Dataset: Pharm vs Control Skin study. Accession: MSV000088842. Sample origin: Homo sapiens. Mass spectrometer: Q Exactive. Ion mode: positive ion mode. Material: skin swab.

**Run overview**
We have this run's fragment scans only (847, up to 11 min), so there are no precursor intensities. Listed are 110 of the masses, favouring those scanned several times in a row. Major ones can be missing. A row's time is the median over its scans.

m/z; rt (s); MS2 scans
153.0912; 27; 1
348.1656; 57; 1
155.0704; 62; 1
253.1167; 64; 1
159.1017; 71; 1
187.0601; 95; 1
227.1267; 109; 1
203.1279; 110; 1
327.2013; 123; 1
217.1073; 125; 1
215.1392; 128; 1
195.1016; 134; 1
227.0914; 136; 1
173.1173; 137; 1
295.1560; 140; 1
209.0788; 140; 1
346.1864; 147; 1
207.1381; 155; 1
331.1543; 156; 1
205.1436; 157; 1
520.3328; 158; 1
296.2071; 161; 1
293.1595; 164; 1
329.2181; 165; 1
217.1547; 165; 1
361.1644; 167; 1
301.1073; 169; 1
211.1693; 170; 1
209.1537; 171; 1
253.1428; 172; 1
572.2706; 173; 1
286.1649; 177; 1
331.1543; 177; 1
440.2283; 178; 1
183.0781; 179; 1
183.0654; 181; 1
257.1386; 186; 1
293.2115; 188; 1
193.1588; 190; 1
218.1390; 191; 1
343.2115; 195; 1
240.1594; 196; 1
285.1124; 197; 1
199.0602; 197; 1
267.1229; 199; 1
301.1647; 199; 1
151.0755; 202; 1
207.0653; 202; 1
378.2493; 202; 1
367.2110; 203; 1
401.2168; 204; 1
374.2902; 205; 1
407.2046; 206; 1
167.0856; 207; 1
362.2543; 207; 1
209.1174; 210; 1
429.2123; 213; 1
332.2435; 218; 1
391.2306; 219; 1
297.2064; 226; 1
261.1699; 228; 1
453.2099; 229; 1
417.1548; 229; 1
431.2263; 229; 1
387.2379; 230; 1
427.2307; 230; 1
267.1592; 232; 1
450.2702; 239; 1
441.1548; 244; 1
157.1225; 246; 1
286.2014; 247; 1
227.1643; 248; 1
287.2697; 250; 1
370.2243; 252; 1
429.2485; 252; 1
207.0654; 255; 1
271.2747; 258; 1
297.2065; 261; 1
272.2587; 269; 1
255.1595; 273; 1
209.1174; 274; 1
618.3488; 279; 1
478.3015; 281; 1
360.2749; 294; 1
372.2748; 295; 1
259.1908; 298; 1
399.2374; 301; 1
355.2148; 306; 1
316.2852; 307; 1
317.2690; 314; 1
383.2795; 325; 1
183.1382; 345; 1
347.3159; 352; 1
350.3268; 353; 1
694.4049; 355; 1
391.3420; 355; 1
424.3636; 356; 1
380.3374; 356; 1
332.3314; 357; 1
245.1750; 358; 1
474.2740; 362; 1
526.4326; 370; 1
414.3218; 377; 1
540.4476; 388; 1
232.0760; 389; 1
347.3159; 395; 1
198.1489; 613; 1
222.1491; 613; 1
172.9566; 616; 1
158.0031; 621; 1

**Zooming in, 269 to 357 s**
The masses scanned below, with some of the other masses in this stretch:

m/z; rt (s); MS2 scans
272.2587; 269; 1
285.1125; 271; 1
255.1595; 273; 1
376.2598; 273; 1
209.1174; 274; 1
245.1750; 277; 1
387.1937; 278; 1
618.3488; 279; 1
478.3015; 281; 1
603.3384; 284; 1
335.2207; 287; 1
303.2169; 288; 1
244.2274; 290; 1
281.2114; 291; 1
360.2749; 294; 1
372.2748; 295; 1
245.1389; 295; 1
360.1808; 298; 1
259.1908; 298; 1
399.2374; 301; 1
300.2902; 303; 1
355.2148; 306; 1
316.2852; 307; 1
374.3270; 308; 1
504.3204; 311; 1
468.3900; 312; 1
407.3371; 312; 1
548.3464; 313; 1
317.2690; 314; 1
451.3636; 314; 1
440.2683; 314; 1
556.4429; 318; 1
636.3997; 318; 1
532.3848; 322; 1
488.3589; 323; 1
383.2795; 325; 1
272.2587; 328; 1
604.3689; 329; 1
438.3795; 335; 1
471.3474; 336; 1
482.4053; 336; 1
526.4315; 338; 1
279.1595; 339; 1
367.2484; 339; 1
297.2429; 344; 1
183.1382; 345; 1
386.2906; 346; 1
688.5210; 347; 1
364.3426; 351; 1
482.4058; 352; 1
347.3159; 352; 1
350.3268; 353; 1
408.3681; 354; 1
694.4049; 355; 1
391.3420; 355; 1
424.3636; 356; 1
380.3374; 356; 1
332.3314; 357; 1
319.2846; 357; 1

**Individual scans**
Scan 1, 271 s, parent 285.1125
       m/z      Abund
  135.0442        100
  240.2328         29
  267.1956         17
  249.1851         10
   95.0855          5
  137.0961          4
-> Ion C17H17O4+, likely [M+H]+ of C17H16O4; structure open. Estimated probability 0.74.
Peak assignments: 95.0855: C7H11+; 135.0442: C8H7O2+; 137.0961: C9H13O+

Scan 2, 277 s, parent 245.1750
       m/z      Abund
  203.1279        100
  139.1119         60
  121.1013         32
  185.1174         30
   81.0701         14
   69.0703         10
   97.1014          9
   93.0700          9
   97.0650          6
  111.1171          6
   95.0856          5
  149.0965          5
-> Ion C13H25O4+, likely [M+H]+ of C13H24O4; structure open. Estimated probability 0.99.
Peak assignments: 69.0703: C5H9+; 81.0701: C6H9+; 93.0700: C7H9+; 95.0856: C7H11+; 97.0650: C6H9O+; 97.1014: C7H13+; 111.1171: C8H15+; 121.1013: C9H13+; 139.1119: C9H15O+; 149.0965: C10H13O+; 185.1174: C10H17O3+; 203.1279: C10H19O4+

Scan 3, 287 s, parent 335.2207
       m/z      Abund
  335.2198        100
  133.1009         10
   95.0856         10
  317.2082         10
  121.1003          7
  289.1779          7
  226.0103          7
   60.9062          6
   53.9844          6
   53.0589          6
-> Tentative composition C18H32NaO4+. This ion alone may not settle the call. Estimated probability 0.51.
Peak assignments: 95.0856: C7H11+; 133.1009: C10H13+; 289.1779: C16H26NaO3+; 317.2082: C18H30NaO3+; 335.2198: precursor

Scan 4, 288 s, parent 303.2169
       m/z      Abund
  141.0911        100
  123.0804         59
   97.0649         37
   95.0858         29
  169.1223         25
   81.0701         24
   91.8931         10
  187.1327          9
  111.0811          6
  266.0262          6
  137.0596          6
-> Ion C16H31O5+, likely [M+H]+ of C16H30O5; structure open. Estimated probability 0.94.
Peak assignments: 81.0701: C6H9+; 95.0858: C7H11+; 97.0649: C6H9O+; 111.0811: C7H11O+; 123.0804: C8H11O+; 137.0596: C8H9O2+; 141.0911: C8H13O2+; 169.1223: C10H17O2+; 187.1327: C10H19O3+

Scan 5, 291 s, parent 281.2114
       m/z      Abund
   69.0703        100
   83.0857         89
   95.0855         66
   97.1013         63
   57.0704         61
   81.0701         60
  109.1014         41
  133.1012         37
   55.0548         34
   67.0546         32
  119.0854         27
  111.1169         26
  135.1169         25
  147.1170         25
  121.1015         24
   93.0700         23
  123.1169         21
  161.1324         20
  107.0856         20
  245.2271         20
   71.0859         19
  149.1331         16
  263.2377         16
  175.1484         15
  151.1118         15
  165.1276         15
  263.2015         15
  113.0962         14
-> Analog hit: FA 18:2;O | [M+H-H2O]+ | delta +1.9793 | +O -CH2. That gives C17H29O3+. The link is tentative.
Peak assignments: 55.0548: C4H7+; 57.0704: C4H9+; 67.0546: C5H7+; 69.0703: C5H9+; 71.0859: C5H11+; 81.0701: C6H9+; 83.0857: C6H11+; 93.0700: C7H9+; 95.0855: C7H11+; 97.1013: C7H13+; 107.0856: C8H11+; 109.1014: C8H13+; 111.1169: C8H15+; 113.0962: C7H13O+; 119.0854: C9H11+; 121.1015: C9H13+; 123.1169: C9H15+; 133.1012: C10H13+; 135.1169: C10H15+; 147.1170: C11H15+; 149.1331: C11H17+; 151.1118: C10H15O+; 161.1324: C12H17+; 165.1276: C11H17O+; 175.1484: C13H19+; 263.2015: C17H27O2+

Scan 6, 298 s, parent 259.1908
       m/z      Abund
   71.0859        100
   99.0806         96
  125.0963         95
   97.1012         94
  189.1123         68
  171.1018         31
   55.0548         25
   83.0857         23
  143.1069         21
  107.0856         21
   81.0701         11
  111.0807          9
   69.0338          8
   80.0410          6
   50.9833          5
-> Ion C14H27O4+, likely [M+H]+ of C14H26O4; structure open. Estimated probability 0.98.
Possible structures for C14H26O4 [M+H]+ (probability): 9-(3-methylbutoxy)-9-oxononanoic acid, CC(C)CCOC(=O)CCCCCCCC(=O)O: 0.34; 9-oxo-9-pentoxynonanoic acid, CCCCCOC(=O)CCCCCCCC(=O)O: 0.14; 8-hexanoyloxyoctanoic acid, CCCCCC(=O)OCCCCCCCC(=O)O (in silico): 0.04; not listed: 0.48
Peak assignments: 55.0548: C4H7+; 69.0338: C4H5O+; 71.0859: C5H11+; 81.0701: C6H9+; 83.0857: C6H11+; 97.1012: C7H13+; 99.0806: C6H11O+; 107.0856: C8H11+; 111.0807: C7H11O+; 125.0963: C8H13O+; 143.1069: C8H15O2+; 171.1018: C9H15O3+; 189.1123: C9H17O4+

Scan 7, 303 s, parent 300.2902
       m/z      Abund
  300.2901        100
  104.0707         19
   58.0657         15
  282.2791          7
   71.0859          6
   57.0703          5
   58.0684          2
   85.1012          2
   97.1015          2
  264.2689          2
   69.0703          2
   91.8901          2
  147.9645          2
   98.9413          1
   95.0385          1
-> Ion formula C18H38NO2+; adduct and structure open. Estimated probability 1.00.
Possible structures (probability): laurcetium, CCCCCCCCCCCC[N+](C)(C)CC(=O)OCC as [M]+: 0.06; carboxymethyl-dimethyl-tetradecylazanium, CCCCCCCCCCCCCC[N+](C)(C)CC(=O)O as [M+H]+: 0.04; not listed: 0.90
Peak assignments: 57.0703: C4H9+; 58.0657: C3H8N+; 69.0703: C5H9+; 71.0859: C5H11+; 85.1012: C6H13+; 97.1015: C7H13+; 104.0707: C4H10NO2+; 264.2689: C18H34N+; 282.2791: C18H36NO+; 300.2901: precursor

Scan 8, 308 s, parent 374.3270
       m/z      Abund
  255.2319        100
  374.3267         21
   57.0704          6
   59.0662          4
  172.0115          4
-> Ion formula C21H44NO4+; adduct and structure open. Estimated probability 0.95.
Peak assignments: 57.0704: C4H9+; 255.2319: C16H31O2+; 374.3267: precursor

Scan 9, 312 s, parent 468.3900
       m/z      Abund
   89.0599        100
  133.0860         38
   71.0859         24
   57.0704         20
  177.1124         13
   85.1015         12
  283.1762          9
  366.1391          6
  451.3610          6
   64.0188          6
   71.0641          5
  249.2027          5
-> Tentatively Hexaethylene glycol monododecyl ether, CCCCCCCCCCCCOCCOCCOCCOCCOCCOCCO or a related isomer (C24H50O7, [M+NH4]+). Estimated probability 0.55.
Peak assignments: 57.0704: C4H9+; 71.0859: C5H11+; 85.1015: C6H13+; 283.1762: C12H27O7+

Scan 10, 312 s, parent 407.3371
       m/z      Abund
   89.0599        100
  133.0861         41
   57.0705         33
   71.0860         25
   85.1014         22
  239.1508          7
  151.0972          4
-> Ion formula C22H47O6+; adduct and structure open. Estimated probability 1.00. Likely class: Organooxygen compounds.
Peak assignments: 57.0705: C4H9+; 71.0860: C5H11+; 85.1014: C6H13+; 151.0972: C6H15O4+

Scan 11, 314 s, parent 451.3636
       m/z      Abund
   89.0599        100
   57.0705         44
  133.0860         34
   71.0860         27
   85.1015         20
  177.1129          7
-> Appears at about the same time as scan 9, and together they fit one molecule, C24H50O7, as [M+NH4]+ there and [M+H]+ here. That would make the ion C24H51O7+.
Peak assignments: 57.0705: C4H9+; 71.0860: C5H11+; 85.1015: C6H13+

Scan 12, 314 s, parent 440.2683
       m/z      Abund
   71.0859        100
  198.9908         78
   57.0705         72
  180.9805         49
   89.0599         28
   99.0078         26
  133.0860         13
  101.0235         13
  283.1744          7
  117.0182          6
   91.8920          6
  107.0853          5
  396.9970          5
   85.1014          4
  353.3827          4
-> [M+NH4]+, C20H38O7S, C(OC(=O)C(CC(=O)OCC(CC)CCCC)S(=O)(=O)O)C(CC)CCCC, Docusate [level 2].
Peak assignments: 57.0705: C4H9+ (*CCCC); 71.0859: C5H11+; 99.0078: C4H3O3+; 101.0235: C4H5O3+; 117.0182: C4H5O4+; 180.9805: C4H5O6S+; 198.9908: C4H7O7S+

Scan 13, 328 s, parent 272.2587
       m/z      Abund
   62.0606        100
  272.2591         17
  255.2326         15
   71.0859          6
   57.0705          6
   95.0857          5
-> Lipid: NAE 14:0 (C16H33NO2, [M+H]+).
Peak assignments: 57.0705: C4H9+; 62.0606: C2H8NO+; 71.0859: C5H11+; 95.0857: C7H11+; 255.2326: C16H31O2+; 272.2591: precursor

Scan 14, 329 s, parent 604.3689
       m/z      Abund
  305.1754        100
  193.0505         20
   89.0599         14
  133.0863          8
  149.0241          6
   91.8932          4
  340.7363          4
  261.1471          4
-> Ion C30H54NO11+, likely [M+NH4]+ of C30H50O11; structure open. Estimated probability 0.96.
Possible structures for C30H50O11 [M+NH4]+ (probability): CCCCCCCCOC(=O)c1ccc(C(=O)OCCOCCOCCOCCOCCOCCOCCO)cc1 (in silico): 0.17; not listed: 0.83
Peak assignments: 89.0599: C4H9O2+; 133.0863: C6H13O3+; 149.0241: C8H5O3+; 193.0505: C10H9O4+; 305.1754: C18H25O4+

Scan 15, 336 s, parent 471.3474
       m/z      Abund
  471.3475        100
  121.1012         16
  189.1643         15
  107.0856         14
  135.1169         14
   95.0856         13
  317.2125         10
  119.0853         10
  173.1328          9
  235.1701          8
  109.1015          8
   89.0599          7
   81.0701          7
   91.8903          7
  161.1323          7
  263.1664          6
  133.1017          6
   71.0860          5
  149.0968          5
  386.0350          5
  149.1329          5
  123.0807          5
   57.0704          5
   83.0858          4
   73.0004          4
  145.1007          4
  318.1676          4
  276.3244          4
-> [M+H]+ of C30H46O4. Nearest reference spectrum enoxolone, CC1(C(=O)O)CCC2(C)CCC3(C)C(=CC(=O)C4C5(C)CCC(O)C(C)(C)C5CCC43C)C2C1; the fit is partial, so an isomer is as likely. Ambiguous: CC1(C(=O)O)CCC2(C)CCC3(C)C(=C2C1)CC(=O)C1C2(C)CCC(O)C(C)(C)C2CCC13C fits too.
Peak assignments: 81.0701: C6H9+; 95.0856: C7H11+; 107.0856: C8H11+; 109.1015: C8H13+; 119.0853: C9H11+; 121.1012: C9H13+; 133.1017: C10H13+; 135.1169: C10H15+; 149.0968: C10H13O+; 149.1329: C11H17+; 161.1323: C12H17+; 173.1328: C13H17+; 189.1643: C14H21+; 235.1701: C15H23O2+; 317.2125: C20H29O3+; 471.3475: precursor

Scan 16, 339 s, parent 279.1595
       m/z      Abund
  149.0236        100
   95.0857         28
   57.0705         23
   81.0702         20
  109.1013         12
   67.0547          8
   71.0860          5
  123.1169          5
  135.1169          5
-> Tentative: Dibutyl phthalate (C16H22O4, [M+H]+), CCCCOC(=O)c1ccccc1C(=O)OCCCC, or a close isomer.
Peak assignments: 57.0705: C4H9+; 67.0547: C5H7+; 81.0702: C6H9+; 95.0857: C7H11+; 109.1013: C8H13+; 123.1169: C9H15+; 135.1169: C10H15+; 149.0236: C8H5O3+

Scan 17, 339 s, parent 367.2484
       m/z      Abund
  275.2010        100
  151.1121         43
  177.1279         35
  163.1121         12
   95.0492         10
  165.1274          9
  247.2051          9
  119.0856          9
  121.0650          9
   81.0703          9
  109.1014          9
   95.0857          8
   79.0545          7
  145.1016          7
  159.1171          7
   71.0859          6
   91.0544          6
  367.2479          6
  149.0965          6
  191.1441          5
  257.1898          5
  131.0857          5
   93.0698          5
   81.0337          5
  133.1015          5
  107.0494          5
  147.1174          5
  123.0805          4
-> Ion C21H35O5+, likely [M+H]+ of C21H34O5; structure open. Estimated probability 0.88.
Peak assignments: 71.0859: C5H11+; 79.0545: C6H7+; 81.0337: C5H5O+; 81.0703: C6H9+; 91.0544: C7H7+; 93.0698: C7H9+; 95.0492: C6H7O+; 95.0857: C7H11+; 107.0494: C7H7O+; 109.1014: C8H13+; 119.0856: C9H11+; 121.0650: C8H9O+; 123.0805: C8H11O+; 131.0857: C10H11+; 133.1015: C10H13+; 145.1016: C11H13+; 147.1174: C11H15+; 149.0965: C10H13O+; 151.1121: C10H15O+; 159.1171: C12H15+; 163.1121: C11H15O+; 165.1274: C11H17O+; 177.1279: C12H17O+; 191.1441: C13H19O+; 247.2051: C17H27O+; 257.1898: C18H25O+; 275.2010: C18H27O2+; 367.2479: precursor

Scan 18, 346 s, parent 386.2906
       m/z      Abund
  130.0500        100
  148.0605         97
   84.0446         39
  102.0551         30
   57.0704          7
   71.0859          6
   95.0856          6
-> Level 2: C21H39NO5 | [M+H]+ | CCCCCCCCCCCCCCCC(=O)NC(CCC(=O)O)C(=O)O Chain isomers are possible.
Peak assignments: 84.0446: C4H6NO+; 95.0856: C7H11+; 102.0551: C4H8NO2+; 130.0500: C5H8NO3+; 148.0605: C5H10NO4+

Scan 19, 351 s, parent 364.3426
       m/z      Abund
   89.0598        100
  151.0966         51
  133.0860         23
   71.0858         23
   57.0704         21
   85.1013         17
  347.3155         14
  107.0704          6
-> Tentatively 2-[2-(2-tetradecoxyethoxy)ethoxy]ethanol, CCCCCCCCCCCCCCOCCOCCOCCO or a related isomer (C20H42O4, [M+NH4]+). Estimated probability 0.53.
Possible structures for C20H42O4 [M+NH4]+ (probability): 2-[2-(2-tetradecoxyethoxy)ethoxy]ethanol, CCCCCCCCCCCCCCOCCOCCOCCO: 0.39; not listed: 0.61
Peak assignments: 57.0704: C4H9+; 71.0858: C5H11+; 85.1013: C6H13+; 107.0704: C4H11O3+; 151.0966: C6H15O4+; 347.3155: C20H43O4+

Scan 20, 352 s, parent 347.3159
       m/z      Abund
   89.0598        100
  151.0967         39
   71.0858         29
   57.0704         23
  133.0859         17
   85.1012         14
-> Elutes with scan 19, and together they fit one molecule, C20H42O4, as [M+NH4]+ there and [M+H]+ here. The ion is then C20H43O4+.
Peak assignments: 57.0704: C4H9+; 71.0858: C5H11+; 85.1012: C6H13+; 151.0967: C6H15O4+

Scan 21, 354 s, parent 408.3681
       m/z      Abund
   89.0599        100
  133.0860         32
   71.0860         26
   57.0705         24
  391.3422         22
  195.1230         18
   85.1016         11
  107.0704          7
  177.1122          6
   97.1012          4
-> Tentatively 2-[2-[2-(2-tetradecoxyethoxy)ethoxy]ethoxy]ethanol, CCCCCCCCCCCCCCOCCOCCOCCOCCO or a related isomer (C22H46O5, [M+NH4]+). Estimated probability 0.52.
Peak assignments: 57.0705: C4H9+; 71.0860: C5H11+; 85.1016: C6H13+; 97.1012: C7H13+; 107.0704: C4H11O3+; 195.1230: C8H19O5+; 391.3422: C22H47O5+

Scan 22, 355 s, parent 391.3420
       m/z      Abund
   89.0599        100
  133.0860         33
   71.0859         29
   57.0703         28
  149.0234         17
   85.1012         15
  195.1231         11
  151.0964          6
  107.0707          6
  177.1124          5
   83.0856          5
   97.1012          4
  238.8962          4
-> Elutes with scan 21, and the two masses fit one molecule, C22H46O5, as [M+NH4]+ there and [M+H]+ here. That would make the ion C22H47O5+.
Peak assignments: 57.0703: C4H9+; 71.0859: C5H11+; 83.0856: C6H11+; 85.1012: C6H13+; 97.1012: C7H13+; 107.0707: C4H11O3+; 151.0964: C6H15O4+; 195.1231: C8H19O5+

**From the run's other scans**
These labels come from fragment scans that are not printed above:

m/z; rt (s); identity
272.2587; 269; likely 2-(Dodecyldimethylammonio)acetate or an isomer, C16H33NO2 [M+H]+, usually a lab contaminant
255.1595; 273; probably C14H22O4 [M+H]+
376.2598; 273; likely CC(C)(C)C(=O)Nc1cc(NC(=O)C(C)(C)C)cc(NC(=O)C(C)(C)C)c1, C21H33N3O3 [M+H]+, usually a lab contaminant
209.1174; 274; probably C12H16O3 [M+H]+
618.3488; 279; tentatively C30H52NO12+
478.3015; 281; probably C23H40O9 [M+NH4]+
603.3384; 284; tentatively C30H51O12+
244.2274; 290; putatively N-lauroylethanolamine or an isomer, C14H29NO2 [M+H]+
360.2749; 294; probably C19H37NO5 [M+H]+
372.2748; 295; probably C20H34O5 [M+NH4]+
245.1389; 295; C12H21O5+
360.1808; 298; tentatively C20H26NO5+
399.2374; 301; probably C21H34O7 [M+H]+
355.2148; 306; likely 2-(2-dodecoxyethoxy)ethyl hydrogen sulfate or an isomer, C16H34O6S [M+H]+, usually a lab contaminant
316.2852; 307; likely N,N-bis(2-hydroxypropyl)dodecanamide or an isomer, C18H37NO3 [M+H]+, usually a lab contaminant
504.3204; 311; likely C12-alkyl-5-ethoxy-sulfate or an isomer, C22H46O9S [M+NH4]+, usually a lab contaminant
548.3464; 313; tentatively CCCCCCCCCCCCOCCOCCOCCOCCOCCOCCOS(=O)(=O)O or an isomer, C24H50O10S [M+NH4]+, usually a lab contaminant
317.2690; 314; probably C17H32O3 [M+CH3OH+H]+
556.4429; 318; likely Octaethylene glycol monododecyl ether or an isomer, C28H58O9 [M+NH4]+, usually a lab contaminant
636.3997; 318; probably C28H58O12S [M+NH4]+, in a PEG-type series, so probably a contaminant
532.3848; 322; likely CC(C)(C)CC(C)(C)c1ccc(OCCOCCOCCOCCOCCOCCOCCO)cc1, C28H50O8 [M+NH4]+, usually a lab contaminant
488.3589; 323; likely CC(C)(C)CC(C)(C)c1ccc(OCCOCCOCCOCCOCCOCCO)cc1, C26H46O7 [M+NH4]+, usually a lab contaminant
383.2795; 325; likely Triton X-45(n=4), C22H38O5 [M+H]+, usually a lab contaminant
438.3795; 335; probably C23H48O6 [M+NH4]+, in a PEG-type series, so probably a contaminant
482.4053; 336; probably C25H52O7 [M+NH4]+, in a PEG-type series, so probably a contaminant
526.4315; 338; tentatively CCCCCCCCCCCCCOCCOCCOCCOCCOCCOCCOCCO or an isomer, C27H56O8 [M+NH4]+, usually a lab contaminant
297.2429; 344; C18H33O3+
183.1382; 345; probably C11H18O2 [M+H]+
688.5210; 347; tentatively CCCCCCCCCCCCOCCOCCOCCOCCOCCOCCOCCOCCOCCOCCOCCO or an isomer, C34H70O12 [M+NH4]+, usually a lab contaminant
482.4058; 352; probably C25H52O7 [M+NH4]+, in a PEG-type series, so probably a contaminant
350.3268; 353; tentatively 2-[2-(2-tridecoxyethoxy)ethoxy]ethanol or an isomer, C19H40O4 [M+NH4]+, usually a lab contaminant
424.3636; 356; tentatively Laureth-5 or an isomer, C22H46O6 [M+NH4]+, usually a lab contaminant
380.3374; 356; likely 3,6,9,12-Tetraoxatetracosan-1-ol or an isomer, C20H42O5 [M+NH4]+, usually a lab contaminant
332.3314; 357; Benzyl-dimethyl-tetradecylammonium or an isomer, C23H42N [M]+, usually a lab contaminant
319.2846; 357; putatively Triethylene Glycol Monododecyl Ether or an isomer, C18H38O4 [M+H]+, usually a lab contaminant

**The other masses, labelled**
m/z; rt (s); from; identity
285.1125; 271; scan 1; probably C17H16O4 [M+H]+
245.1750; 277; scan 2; probably C13H24O4 [M+H]+
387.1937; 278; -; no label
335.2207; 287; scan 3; tentatively C18H32NaO4+
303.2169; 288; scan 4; probably C16H30O5 [M+H]+
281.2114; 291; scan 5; C17H29O3+
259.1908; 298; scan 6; probably C14H26O4 [M+H]+
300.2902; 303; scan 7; C18H38NO2+
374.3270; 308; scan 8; C21H44NO4+
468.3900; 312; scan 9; tentatively Hexaethylene glycol monododecyl ether or an isomer, C24H50O7 [M+NH4]+, usually a lab contaminant
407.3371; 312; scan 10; C22H47O6+, in a PEG-type series, so probably a contaminant
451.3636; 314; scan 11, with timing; probably [M+H]+ of the molecule that gives 468.3900 (tentatively Hexaethylene glycol monododecyl ether or an isomer), usually a lab contaminant
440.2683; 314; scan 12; putatively Docusate, C20H38O7S [M+NH4]+, usually a lab contaminant
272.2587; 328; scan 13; NAE 14:0, C16H33NO2 [M+H]+
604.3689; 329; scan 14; probably C30H50O11 [M+NH4]+
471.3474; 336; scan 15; tentatively enoxolone or an isomer, C30H46O4 [M+H]+
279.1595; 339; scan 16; tentatively Dibutyl phthalate or an isomer, C16H22O4 [M+H]+, usually a lab contaminant
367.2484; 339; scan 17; probably C21H34O5 [M+H]+
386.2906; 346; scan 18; putatively CCCCCCCCCCCCCCCC(=O)NC(CCC(=O)O)C(=O)O or an isomer, C21H39NO5 [M+H]+
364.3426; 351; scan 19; tentatively 2-[2-(2-tetradecoxyethoxy)ethoxy]ethanol or an isomer, C20H42O4 [M+NH4]+, usually a lab contaminant
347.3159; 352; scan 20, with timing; probably [M+H]+ of the molecule that gives 364.3426 (tentatively 2-[2-(2-tetradecoxyethoxy)ethoxy]ethanol or an isomer), usually a lab contaminant
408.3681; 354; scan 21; tentatively 2-[2-[2-(2-tetradecoxyethoxy)ethoxy]ethoxy]ethanol or an isomer, C22H46O5 [M+NH4]+, usually a lab contaminant
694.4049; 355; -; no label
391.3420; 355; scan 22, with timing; probably [M+H]+ of the molecule that gives 408.3681 (C22H46O5), usually a lab contaminant

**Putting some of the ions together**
- At 312 s, 2 masses probably come from one molecule, tentatively Hexaethylene glycol monododecyl ether or an isomer (C24H50O7), usually a lab contaminant: 468.3900 [M+NH4]+ and 451.3636 [M+H]+.
- At 351 s, 2 masses probably come from one molecule, tentatively 2-[2-(2-tetradecoxyethoxy)ethoxy]ethanol or an isomer (C20H42O4), usually a lab contaminant: 364.3426 [M+NH4]+ and 347.3159 [M+H]+.
- At 354 s, 2 masses probably come from one molecule, tentatively 2-[2-[2-(2-tetradecoxyethoxy)ethoxy]ethoxy]ethanol or an isomer (C22H46O5), usually a lab contaminant: 408.3681 [M+NH4]+ and 391.3420 [M+H]+.